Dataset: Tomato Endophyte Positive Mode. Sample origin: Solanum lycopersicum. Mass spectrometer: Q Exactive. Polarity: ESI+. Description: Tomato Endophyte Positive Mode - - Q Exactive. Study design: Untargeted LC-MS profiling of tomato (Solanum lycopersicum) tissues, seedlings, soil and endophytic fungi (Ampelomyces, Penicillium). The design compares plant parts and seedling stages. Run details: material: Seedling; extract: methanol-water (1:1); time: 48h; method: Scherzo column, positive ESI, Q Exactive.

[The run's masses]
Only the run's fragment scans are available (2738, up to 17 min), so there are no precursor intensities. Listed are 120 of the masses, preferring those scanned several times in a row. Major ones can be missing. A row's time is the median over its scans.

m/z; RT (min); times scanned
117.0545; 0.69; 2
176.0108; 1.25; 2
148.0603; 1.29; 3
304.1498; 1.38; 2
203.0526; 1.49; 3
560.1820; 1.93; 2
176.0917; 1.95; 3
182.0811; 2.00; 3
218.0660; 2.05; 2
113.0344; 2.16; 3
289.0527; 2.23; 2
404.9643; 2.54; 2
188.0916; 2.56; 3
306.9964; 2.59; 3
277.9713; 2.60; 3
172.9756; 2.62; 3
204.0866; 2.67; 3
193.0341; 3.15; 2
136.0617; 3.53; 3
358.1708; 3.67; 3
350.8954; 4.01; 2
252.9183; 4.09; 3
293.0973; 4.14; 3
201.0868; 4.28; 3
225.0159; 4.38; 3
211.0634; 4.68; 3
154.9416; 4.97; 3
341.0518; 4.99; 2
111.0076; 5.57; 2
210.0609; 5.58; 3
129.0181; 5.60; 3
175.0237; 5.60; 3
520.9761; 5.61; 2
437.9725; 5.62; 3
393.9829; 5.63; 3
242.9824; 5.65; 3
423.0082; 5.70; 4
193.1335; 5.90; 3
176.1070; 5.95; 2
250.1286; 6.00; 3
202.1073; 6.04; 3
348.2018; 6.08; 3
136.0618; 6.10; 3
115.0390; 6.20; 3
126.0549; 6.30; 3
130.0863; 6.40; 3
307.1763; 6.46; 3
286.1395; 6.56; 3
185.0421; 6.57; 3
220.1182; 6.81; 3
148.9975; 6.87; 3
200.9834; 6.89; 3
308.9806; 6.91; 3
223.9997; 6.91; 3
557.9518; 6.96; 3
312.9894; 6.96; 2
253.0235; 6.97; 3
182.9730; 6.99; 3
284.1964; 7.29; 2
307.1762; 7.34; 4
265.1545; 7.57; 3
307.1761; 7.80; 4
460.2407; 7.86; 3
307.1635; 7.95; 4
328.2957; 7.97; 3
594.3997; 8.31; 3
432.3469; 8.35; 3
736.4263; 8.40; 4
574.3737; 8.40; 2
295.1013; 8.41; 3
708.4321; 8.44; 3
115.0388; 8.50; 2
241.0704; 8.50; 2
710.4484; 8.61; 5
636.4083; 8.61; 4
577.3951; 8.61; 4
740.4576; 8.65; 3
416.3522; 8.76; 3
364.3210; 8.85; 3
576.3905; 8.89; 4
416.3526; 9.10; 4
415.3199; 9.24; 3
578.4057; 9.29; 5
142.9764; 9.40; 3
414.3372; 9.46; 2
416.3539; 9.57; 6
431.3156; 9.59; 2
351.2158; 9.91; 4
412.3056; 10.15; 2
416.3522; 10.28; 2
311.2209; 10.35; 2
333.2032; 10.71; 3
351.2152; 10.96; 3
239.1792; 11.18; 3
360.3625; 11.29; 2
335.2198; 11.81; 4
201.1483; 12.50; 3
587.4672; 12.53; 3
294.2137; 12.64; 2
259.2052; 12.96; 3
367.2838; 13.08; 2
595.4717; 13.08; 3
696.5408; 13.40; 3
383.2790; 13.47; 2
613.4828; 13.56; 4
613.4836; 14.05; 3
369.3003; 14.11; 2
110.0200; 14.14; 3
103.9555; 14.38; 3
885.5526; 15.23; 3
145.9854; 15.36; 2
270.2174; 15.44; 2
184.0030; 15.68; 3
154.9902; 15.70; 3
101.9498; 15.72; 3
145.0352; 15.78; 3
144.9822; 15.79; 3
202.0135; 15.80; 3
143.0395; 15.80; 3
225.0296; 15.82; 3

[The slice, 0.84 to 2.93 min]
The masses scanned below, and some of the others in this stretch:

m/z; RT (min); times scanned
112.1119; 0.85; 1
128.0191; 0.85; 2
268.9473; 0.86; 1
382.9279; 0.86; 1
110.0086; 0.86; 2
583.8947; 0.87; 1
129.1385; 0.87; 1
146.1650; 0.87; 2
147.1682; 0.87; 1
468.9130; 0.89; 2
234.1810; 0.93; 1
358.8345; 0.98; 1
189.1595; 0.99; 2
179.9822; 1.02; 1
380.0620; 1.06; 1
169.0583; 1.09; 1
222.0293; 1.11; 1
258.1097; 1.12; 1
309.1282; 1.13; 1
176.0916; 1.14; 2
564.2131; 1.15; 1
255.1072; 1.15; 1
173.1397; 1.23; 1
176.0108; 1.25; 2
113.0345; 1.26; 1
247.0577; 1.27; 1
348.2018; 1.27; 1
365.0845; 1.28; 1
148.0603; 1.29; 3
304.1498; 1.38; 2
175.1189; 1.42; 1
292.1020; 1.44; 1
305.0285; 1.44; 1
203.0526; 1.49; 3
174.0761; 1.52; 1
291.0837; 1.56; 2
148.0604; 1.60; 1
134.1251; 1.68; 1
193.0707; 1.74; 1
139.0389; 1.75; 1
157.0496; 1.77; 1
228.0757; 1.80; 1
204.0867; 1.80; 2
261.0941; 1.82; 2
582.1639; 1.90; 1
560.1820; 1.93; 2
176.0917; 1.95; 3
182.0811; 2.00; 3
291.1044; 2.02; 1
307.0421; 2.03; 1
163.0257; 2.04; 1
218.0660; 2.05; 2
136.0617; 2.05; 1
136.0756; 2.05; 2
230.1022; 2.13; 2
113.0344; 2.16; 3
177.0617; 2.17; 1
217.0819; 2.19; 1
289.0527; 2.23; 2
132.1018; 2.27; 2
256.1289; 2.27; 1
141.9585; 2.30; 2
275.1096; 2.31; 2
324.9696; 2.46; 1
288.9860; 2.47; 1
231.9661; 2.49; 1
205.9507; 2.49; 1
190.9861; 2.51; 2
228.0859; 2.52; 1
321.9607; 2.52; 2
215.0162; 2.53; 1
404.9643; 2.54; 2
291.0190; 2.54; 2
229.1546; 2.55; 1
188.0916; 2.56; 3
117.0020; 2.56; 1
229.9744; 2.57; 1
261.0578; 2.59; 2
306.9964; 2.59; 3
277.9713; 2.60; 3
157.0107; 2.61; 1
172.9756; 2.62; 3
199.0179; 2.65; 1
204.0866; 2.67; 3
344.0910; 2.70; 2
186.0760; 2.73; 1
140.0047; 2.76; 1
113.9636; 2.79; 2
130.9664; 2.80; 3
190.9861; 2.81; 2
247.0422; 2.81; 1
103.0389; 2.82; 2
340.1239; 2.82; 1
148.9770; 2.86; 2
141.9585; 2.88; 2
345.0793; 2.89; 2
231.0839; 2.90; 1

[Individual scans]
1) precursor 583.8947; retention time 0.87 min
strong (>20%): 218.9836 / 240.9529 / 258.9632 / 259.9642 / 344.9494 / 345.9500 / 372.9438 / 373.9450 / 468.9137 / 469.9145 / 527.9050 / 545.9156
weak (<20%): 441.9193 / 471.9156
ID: Likely inorganic or metal-containing ion. (p = 0.80)

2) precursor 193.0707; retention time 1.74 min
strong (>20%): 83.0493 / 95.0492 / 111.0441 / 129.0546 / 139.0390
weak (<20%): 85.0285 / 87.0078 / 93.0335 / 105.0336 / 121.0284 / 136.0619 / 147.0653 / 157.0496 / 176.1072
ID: [M+H]+ of Quinic acid (C7H12O6); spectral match. O=C(O)C1(O)CC(O)C(O)C(O)C1.
Fragment ions: 83.0493 C5H7O+; 85.0285 C4H5O2+; 87.0078 C3H3O3+; 93.0335 C6H5O+; 95.0492 C6H7O+; 111.0441 C6H7O2+; 121.0284 C7H5O2+; 129.0546 C6H9O3+ (loss of CH2O2 + H2O); 139.0390 C7H7O3+ (loss of 3 H2O); 147.0653 C6H11O4+ (loss of CH2O2); 157.0496 C7H9O4+ (loss of 2 H2O)

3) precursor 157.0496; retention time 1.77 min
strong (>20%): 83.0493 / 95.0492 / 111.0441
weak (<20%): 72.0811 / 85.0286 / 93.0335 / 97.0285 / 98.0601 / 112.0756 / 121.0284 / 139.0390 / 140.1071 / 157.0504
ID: Appears at about the same time as scan 2, and the two masses fit one molecule, C7H12O6, as [M+H]+ there and [M+H-2H2O]+ here. That would make the ion C7H9O4+.
Fragment ions: 83.0493 C5H7O+ (loss of C2H2O3); 85.0286 C4H5O2+ (loss of C3H4O2); 93.0335 C6H5O+ (loss of CH2O2 + H2O); 95.0492 C6H7O+ (loss of CH2O3); 111.0441 C6H7O2+ (loss of CH2O2); 121.0284 C7H5O2+ (loss of 2 H2O); 139.0390 C7H7O3+ (loss of H2O); 157.0504 C7H9O4+ (precursor)

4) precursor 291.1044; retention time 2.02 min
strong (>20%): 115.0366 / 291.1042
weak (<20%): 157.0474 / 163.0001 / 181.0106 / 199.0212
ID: Tentative formulas, best first: C10H20NaO8+ 0.09.

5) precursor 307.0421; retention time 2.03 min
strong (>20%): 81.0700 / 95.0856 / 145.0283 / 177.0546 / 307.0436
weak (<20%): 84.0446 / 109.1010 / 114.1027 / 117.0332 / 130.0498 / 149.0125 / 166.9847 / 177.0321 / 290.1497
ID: Best ion formula, uncertain: C9H16KO9+. Another ion of the same compound would help confirm this.

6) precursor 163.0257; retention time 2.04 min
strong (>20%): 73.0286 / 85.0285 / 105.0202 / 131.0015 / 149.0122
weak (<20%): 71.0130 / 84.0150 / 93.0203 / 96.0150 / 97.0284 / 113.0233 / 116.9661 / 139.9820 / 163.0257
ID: By mass alone: 113.0233 C5H5O3+, 97.0284 C5H5O2+, 85.0285 C4H5O2+, 73.0286 C3H5O2+, 71.0130 C3H3O2+.

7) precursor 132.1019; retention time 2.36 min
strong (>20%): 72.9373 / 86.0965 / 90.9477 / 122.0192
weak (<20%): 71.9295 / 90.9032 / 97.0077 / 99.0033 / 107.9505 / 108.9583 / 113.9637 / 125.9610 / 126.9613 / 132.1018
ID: [M+H]+ of C6H13NO2; a weak lead is Leucine, CC(C)CC(N)C(=O)O or something close to it. Some main peaks are unassigned, so the spectrum may be mixed.

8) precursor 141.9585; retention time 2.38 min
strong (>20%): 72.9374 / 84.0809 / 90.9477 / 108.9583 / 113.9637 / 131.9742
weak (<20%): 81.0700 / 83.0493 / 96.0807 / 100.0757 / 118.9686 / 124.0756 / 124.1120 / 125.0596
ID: Likely inorganic or metal-containing ion. (p = 0.80)

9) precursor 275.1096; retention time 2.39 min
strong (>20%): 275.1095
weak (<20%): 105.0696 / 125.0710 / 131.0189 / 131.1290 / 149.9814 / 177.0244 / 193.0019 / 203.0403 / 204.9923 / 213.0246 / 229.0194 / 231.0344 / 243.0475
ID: The ion is C10H20NaO7+. This scan alone may not settle the call.

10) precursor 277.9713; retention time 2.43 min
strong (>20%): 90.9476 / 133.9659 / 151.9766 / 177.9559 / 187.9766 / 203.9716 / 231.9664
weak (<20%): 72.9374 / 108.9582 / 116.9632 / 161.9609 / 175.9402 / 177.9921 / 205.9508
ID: Likely inorganic or metal-containing ion. (p = 0.80)

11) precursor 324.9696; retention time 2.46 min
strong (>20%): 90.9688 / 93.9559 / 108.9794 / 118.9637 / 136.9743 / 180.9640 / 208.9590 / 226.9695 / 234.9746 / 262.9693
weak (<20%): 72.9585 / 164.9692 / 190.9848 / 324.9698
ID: Likely inorganic or metal-containing ion. (p = 0.80)

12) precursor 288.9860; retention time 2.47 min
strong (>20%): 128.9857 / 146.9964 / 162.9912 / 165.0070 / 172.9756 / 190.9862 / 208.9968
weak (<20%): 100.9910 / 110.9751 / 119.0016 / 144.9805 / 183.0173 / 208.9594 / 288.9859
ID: Likely metal adduct ion. (p = 0.66)

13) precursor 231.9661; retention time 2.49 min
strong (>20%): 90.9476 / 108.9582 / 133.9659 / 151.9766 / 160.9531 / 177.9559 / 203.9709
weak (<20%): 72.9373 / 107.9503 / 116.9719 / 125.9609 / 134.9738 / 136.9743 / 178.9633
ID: Likely inorganic or metal-containing ion. (p = 0.80)

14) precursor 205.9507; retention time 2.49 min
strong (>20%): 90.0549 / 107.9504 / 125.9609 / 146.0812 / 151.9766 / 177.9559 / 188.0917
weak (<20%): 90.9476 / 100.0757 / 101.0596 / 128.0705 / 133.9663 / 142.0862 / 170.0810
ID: Probably not a sample metabolite as such: iron adduct ion, FeC4H6O6+. (p = 0.95)

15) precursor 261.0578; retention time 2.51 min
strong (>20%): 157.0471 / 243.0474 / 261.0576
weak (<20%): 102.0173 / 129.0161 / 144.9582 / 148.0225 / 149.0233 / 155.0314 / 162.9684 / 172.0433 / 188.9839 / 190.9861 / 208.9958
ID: C8H14NaO8+; most likely C8H14O8 as [M+Na]+. No structure assigned. This scan alone may not settle the call. (p = 0.92).
Chance of each structure for C8H14O8 [M+Na]+: 3-Deoxy-manno-oct-2-ulosonic acid, O=C(O)C1(O)CC(O)C(O)C(C(O)CO)O1 (13%); CC(O)C(O)C(O)C(O)C(O)C(=O)C(=O)O (in silico) (8%); O=C(O)C1(O)CC(O)C(C(O)C(O)CO)O1 (5%); other (74%)
Fragment ions: 129.0161 C3H6NaO4+; 155.0314 C5H8NaO4+; 157.0471 C5H10NaO4+; 243.0474 C8H12NaO7+ (loss of H2O); 261.0576 C8H14NaO8+ (precursor)

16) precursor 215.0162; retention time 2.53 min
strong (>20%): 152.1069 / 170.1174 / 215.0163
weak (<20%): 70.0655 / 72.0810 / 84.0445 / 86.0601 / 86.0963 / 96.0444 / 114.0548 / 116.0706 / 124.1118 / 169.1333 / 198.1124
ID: Likely inorganic or metal-containing ion. This scan alone may not settle the call. (p = 0.78)

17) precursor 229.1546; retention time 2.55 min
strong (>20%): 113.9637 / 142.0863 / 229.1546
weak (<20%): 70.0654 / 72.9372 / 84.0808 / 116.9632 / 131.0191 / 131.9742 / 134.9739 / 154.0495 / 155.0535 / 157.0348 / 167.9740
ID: Best ion formula, uncertain: C11H21N2O3+.

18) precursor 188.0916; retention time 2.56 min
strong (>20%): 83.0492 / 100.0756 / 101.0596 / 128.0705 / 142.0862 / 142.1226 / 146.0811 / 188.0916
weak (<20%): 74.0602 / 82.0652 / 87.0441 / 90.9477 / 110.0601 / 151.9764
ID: C8H14NO4+; most likely C8H13NO4 as [M+H]+. No structure assigned. (p = 0.81).
Fragment ions: 74.0602 C3H8NO+; 82.0652 C5H8N+; 83.0492 C5H7O+; 87.0441 C4H7O2+; 100.0756 C5H10NO+ (loss of C3H4O3); 101.0596 C5H9O2+ (loss of C3H5NO2); 110.0601 C6H8NO+ (loss of C2H6O3); 128.0705 C6H10NO2+ (loss of C2H4O2); 142.0862 C7H12NO2+ (loss of CH2O2); 146.0811 C6H12NO3+ (loss of C2H2O); 188.0916 C8H14NO4+ (precursor)

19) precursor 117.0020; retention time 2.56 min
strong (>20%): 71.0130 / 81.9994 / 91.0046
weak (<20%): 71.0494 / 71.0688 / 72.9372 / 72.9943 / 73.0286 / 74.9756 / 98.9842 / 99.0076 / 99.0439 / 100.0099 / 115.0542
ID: By mass alone: 71.0130 C3H3O2+.

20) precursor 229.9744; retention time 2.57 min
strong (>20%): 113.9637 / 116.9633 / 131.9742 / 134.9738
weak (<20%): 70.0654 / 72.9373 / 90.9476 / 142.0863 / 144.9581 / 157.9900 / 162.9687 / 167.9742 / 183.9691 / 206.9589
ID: Likely inorganic or metal-containing ion. (p = 0.80)

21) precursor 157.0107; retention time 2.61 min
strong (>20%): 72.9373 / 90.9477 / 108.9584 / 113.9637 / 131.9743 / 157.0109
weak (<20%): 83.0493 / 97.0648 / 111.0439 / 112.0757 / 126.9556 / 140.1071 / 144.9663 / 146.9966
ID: Likely inorganic or metal-containing ion. (p = 0.80)

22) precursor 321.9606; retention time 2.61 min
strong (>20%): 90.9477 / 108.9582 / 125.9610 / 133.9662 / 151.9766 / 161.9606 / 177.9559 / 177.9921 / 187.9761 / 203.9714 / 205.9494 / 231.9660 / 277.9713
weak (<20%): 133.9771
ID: Likely inorganic or metal-containing ion. (p = 0.80)

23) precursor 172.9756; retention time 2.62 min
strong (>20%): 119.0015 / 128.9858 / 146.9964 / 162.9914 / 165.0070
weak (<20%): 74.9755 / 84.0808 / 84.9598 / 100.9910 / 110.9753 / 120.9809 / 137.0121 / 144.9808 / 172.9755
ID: Probably not a sample metabolite as such: calcium adduct ion, CaC4H5O5+. (p = 0.86)

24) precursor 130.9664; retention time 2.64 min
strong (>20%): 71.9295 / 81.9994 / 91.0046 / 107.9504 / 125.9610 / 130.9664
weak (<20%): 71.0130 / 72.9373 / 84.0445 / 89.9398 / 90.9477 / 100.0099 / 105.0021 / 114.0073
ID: Probably not a sample metabolite as such: iron adduct ion, FeC2H5NO2+. (p = 0.97)

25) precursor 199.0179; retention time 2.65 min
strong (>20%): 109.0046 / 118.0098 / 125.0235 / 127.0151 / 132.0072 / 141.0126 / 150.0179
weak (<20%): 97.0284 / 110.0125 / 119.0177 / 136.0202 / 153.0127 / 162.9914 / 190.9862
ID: Precursor loses CH2O2 to 153.0127. By mass alone: 125.0235 C6H5O3+, 97.0284 C5H5O2+.

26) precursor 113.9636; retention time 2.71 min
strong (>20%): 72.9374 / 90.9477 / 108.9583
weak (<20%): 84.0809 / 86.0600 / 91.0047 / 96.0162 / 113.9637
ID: Probably not a sample metabolite as such: iron adduct ion, FeC2H4NO+. (p = 0.97)

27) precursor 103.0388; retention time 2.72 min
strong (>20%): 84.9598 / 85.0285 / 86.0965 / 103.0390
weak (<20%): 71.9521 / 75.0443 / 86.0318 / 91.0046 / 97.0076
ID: Precursor loses H2O to 85.0285, CO to 75.0443. By mass alone: 85.0285 C4H5O2+, 75.0443 C3H7O2+.

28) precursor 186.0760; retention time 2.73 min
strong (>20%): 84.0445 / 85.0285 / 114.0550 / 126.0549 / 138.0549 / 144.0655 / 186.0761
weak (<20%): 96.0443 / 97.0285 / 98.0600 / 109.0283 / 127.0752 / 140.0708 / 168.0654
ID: The ion is C8H12NO4+. (p = 1.00).
Fragment ions: 84.0445 C4H6NO+; 85.0285 C4H5O2+; 96.0443 C5H6NO+ (loss of C3H6O3); 97.0285 C5H5O2+ (loss of C3H7NO2); 98.0600 C5H8NO+ (loss of C3H4O3); 109.0283 C6H5O2+ (loss of C2H7NO2); 114.0550 C5H8NO2+ (loss of C3H4O2); 126.0549 C6H8NO2+ (loss of C2H4O2); 127.0752 C7H11O2+ (loss of CHNO2); 138.0549 C7H8NO2+ (loss of CH4O2); 140.0708 C7H10NO2+ (loss of CH2O2); 144.0655 C6H10NO3+ (loss of C2H2O); 168.0654 C8H10NO3+ (loss of H2O); 186.0761 C8H12NO4+ (precursor)

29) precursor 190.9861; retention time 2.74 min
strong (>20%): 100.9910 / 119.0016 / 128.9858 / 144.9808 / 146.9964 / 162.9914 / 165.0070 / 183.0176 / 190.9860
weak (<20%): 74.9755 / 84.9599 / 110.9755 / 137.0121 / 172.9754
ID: Probably not a sample metabolite as such: calcium adduct ion, CaC4H7O6+. (p = 0.96)

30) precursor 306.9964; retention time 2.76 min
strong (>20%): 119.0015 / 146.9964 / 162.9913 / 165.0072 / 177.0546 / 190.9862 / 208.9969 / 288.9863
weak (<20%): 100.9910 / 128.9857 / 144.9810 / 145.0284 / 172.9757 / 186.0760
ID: Probably not a sample metabolite as such: calcium adduct ion, CaC8H11O10+. (p = 0.57)

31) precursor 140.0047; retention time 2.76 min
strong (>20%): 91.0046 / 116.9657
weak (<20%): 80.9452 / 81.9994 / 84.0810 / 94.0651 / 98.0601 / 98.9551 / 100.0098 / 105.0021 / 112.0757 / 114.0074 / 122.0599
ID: Not annotated.

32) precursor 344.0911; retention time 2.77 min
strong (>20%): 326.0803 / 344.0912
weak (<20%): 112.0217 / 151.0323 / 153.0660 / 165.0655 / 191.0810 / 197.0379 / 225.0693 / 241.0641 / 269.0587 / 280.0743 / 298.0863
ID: C13H18N3O6S+; most likely C13H17N3O6S as [M+H]+. No structure assigned. (p = 0.72).
Fragment ions: 112.0217 C5H6NS+; 151.0323 C7H7N2S+; 153.0660 C7H9N2O2+; 165.0655 C8H9N2O2+; 191.0810 C10H11N2O2+; 197.0379 C8H9N2O2S+; 225.0693 C10H13N2O2S+; 241.0641 C10H13N2O3S+; 269.0587 C11H13N2O4S+ (loss of C2H5NO2); 280.0743 C12H14N3O3S+ (loss of CH2O2 + H2O); 298.0863 C12H16N3O4S+ (loss of CH2O2); 326.0803 C13H16N3O5S+ (loss of H2O); 344.0912 C13H18N3O6S+ (precursor)

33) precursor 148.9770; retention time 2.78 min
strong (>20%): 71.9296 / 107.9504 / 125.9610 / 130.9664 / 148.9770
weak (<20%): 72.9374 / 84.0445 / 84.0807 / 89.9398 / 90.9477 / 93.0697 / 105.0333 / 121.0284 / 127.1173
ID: Probably not a sample metabolite as such: iron adduct ion, FeC2H7NO3+. (p = 0.97)

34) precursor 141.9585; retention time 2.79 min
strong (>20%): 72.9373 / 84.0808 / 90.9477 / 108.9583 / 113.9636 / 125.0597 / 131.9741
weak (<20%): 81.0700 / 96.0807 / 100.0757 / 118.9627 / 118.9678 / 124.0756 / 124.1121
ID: Likely inorganic or metal-containing ion. (p = 0.80)

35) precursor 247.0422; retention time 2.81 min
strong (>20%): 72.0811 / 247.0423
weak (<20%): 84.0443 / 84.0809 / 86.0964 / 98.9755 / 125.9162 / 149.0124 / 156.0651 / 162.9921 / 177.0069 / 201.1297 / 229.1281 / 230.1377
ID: By mass alone: 84.0443 C4H6NO+. Often a marker: 84.0443 (glutamate or glutamine fragment); isomers are possible.

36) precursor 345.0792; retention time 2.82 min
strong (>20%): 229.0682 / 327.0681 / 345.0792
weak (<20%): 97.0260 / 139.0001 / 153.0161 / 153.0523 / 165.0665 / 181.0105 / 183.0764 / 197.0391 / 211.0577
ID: C12H18NaO10+; most likely C12H18O10 as [M+Na]+. No structure assigned. (p = 0.98).
Chance of each structure for C12H18O10 [M+Na]+: Lepidimoic acid, CC1OC(O)C(OC2OC(C(=O)O)=CC(O)C2O)C(O)C1O (37%); CC(O)C(O)C(O)C(C=O)OC1OC(C(=O)O)=CC(O)C1O (14%); CC(O)C1OC(O)C(OC2OC(C(=O)O)=CC(O)C2O)C1O (4%); other (45%)
Fragment ions: 139.0001 C4H4NaO4+; 153.0161 C5H6NaO4+; 153.0523 C6H10NaO3+; 211.0577 C8H12NaO5+; 229.0682 C8H14NaO6+; 327.0681 C12H16NaO9+ (loss of H2O); 345.0792 C12H18NaO10+ (precursor)

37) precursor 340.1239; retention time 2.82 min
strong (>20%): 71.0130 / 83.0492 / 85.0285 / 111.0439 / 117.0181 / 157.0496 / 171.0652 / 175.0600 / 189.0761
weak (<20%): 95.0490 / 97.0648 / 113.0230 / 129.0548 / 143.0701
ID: Appears at about the same time as scan 36, and together they fit one molecule, C12H18O10, as [M+Na]+ there and [M+NH4]+ here. That would make the ion C12H22NO10+.
Chance of each structure for C12H18O10 [M+NH4]+: Lepidimoic acid, CC1OC(O)C(OC2OC(C(=O)O)=CC(O)C2O)C(O)C1O (17%); CC(O)C(O)C(O)C(C=O)OC1OC(C(=O)O)=CC(O)C1O (3%); other (80%)
Fragment ions: 71.0130 C3H3O2+; 83.0492 C5H7O+; 85.0285 C4H5O2+; 95.0490 C6H7O+; 97.0648 C6H9O+; 111.0439 C6H7O2+; 113.0230 C5H5O3+; 117.0181 C4H5O4+; 129.0548 C6H9O3+; 143.0701 C7H11O3+; 157.0496 C7H9O4+; 171.0652 C8H11O4+; 175.0600 C7H11O5+; 189.0761 C8H13O5+

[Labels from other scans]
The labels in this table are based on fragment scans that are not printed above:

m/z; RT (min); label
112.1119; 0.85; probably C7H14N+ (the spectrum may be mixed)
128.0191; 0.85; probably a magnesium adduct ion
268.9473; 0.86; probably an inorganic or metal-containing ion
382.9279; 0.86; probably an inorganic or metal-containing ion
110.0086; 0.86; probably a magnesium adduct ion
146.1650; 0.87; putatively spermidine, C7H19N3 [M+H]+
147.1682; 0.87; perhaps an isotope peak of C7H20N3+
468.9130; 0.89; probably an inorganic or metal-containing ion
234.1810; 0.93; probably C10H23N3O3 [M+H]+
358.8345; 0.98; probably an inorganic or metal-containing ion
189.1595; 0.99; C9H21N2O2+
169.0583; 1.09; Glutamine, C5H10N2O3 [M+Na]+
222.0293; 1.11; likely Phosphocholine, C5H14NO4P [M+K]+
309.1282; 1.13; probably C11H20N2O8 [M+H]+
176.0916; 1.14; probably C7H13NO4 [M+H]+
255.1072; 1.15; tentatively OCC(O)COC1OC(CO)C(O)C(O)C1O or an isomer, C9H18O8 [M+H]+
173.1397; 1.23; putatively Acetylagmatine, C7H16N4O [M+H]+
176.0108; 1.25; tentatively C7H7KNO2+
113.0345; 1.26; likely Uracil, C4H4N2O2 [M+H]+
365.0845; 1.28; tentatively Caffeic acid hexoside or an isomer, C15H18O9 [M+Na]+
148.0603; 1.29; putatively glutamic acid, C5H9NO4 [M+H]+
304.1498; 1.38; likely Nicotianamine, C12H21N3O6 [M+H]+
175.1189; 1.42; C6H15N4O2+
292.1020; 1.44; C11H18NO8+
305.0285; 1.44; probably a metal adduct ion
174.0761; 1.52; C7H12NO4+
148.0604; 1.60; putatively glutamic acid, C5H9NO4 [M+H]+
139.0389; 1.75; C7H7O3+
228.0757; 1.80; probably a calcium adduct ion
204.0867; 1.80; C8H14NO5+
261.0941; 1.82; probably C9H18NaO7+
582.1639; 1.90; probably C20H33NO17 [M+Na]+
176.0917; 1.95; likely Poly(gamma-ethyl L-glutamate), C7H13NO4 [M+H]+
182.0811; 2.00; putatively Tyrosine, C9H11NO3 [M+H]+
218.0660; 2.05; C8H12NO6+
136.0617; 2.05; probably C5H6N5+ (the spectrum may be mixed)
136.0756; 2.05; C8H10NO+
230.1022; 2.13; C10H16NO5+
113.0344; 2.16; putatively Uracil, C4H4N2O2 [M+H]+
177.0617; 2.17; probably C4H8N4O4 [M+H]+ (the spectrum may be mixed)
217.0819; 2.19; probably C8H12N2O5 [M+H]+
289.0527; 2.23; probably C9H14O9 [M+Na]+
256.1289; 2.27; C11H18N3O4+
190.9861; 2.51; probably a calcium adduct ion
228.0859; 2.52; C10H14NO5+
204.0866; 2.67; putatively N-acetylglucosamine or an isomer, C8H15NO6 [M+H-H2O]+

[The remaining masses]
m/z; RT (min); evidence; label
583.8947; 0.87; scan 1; probably an inorganic or metal-containing ion
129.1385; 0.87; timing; probably [M+H-NH3]+ of the molecule that gives 146.1650 (putatively spermidine)
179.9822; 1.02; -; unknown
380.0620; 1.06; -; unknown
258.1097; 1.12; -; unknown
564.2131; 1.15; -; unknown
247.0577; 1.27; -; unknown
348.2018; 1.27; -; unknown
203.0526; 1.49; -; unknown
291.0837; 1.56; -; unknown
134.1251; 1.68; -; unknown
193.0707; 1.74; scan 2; putatively Quinic acid, C7H12O6 [M+H]+
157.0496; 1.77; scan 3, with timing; probably [M+H-2H2O]+ of the molecule that gives 193.0707 (putatively Quinic acid)
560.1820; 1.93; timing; probably [M+H]+ of the molecule that gives 582.1639 (C20H33NO17)
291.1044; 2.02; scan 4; unknown
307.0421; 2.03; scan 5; tentatively C9H16KO9+
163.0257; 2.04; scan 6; unknown
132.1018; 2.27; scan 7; tentatively Leucine or an isomer, C6H13NO2 [M+H]+ (the spectrum may be mixed)
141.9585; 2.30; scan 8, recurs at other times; probably an inorganic or metal-containing ion (perhaps background, or a peak's tail)
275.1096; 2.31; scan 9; probably C10H20NaO7+
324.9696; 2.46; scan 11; probably an inorganic or metal-containing ion
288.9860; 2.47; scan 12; probably a metal adduct ion
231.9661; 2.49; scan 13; probably an inorganic or metal-containing ion
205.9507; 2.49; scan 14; probably an iron adduct ion
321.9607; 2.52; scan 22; probably an inorganic or metal-containing ion
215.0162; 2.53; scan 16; probably an inorganic or metal-containing ion
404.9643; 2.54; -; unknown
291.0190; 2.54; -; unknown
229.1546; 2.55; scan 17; tentatively C11H21N2O3+
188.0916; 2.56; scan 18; probably C8H13NO4 [M+H]+
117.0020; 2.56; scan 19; unknown
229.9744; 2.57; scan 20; probably an inorganic or metal-containing ion
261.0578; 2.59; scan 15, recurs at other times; probably C8H14O8 [M+Na]+ (perhaps background, or a peak's tail)
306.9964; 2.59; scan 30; probably a calcium adduct ion
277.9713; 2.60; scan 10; probably an inorganic or metal-containing ion
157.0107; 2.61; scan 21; probably an inorganic or metal-containing ion
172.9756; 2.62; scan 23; probably a calcium adduct ion
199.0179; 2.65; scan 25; unknown
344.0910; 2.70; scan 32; probably C13H17N3O6S [M+H]+
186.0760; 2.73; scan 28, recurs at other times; C8H12NO4+ (perhaps background, or a peak's tail)
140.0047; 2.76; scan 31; unknown
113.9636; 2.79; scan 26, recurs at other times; probably an iron adduct ion (perhaps background, or a peak's tail)
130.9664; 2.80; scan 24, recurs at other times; probably an iron adduct ion (perhaps background, or a peak's tail)
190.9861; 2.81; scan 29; probably a calcium adduct ion
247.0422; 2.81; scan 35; unknown
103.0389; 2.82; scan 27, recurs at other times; unknown (perhaps background, or a peak's tail)
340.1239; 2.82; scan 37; probably C12H18O10 [M+NH4]+
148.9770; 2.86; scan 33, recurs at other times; probably an iron adduct ion (perhaps background, or a peak's tail)
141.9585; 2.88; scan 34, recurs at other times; probably an inorganic or metal-containing ion (perhaps background, or a peak's tail)
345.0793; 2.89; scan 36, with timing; probably [M+Na]+ of the molecule that gives 340.1239 (C12H18O10)
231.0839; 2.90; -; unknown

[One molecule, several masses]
- At 0.87 min, 2 masses probably come from one molecule, putatively spermidine (C7H19N3): 146.1650 [M+H]+ and 129.1385 [M+H-NH3]+.
- At 1.74 min, 2 masses probably come from one molecule, putatively Quinic acid (C7H12O6): 193.0707 [M+H]+ and 157.0496 [M+H-2H2O]+.
- At 1.90 min, 2 masses probably come from one molecule, C20H33NO17: 582.1639 [M+Na]+ and 560.1820 [M+H]+.
- At 2.82 min, 2 masses probably come from one molecule, C12H18O10: 340.1239 [M+NH4]+ and 345.0793 [M+Na]+.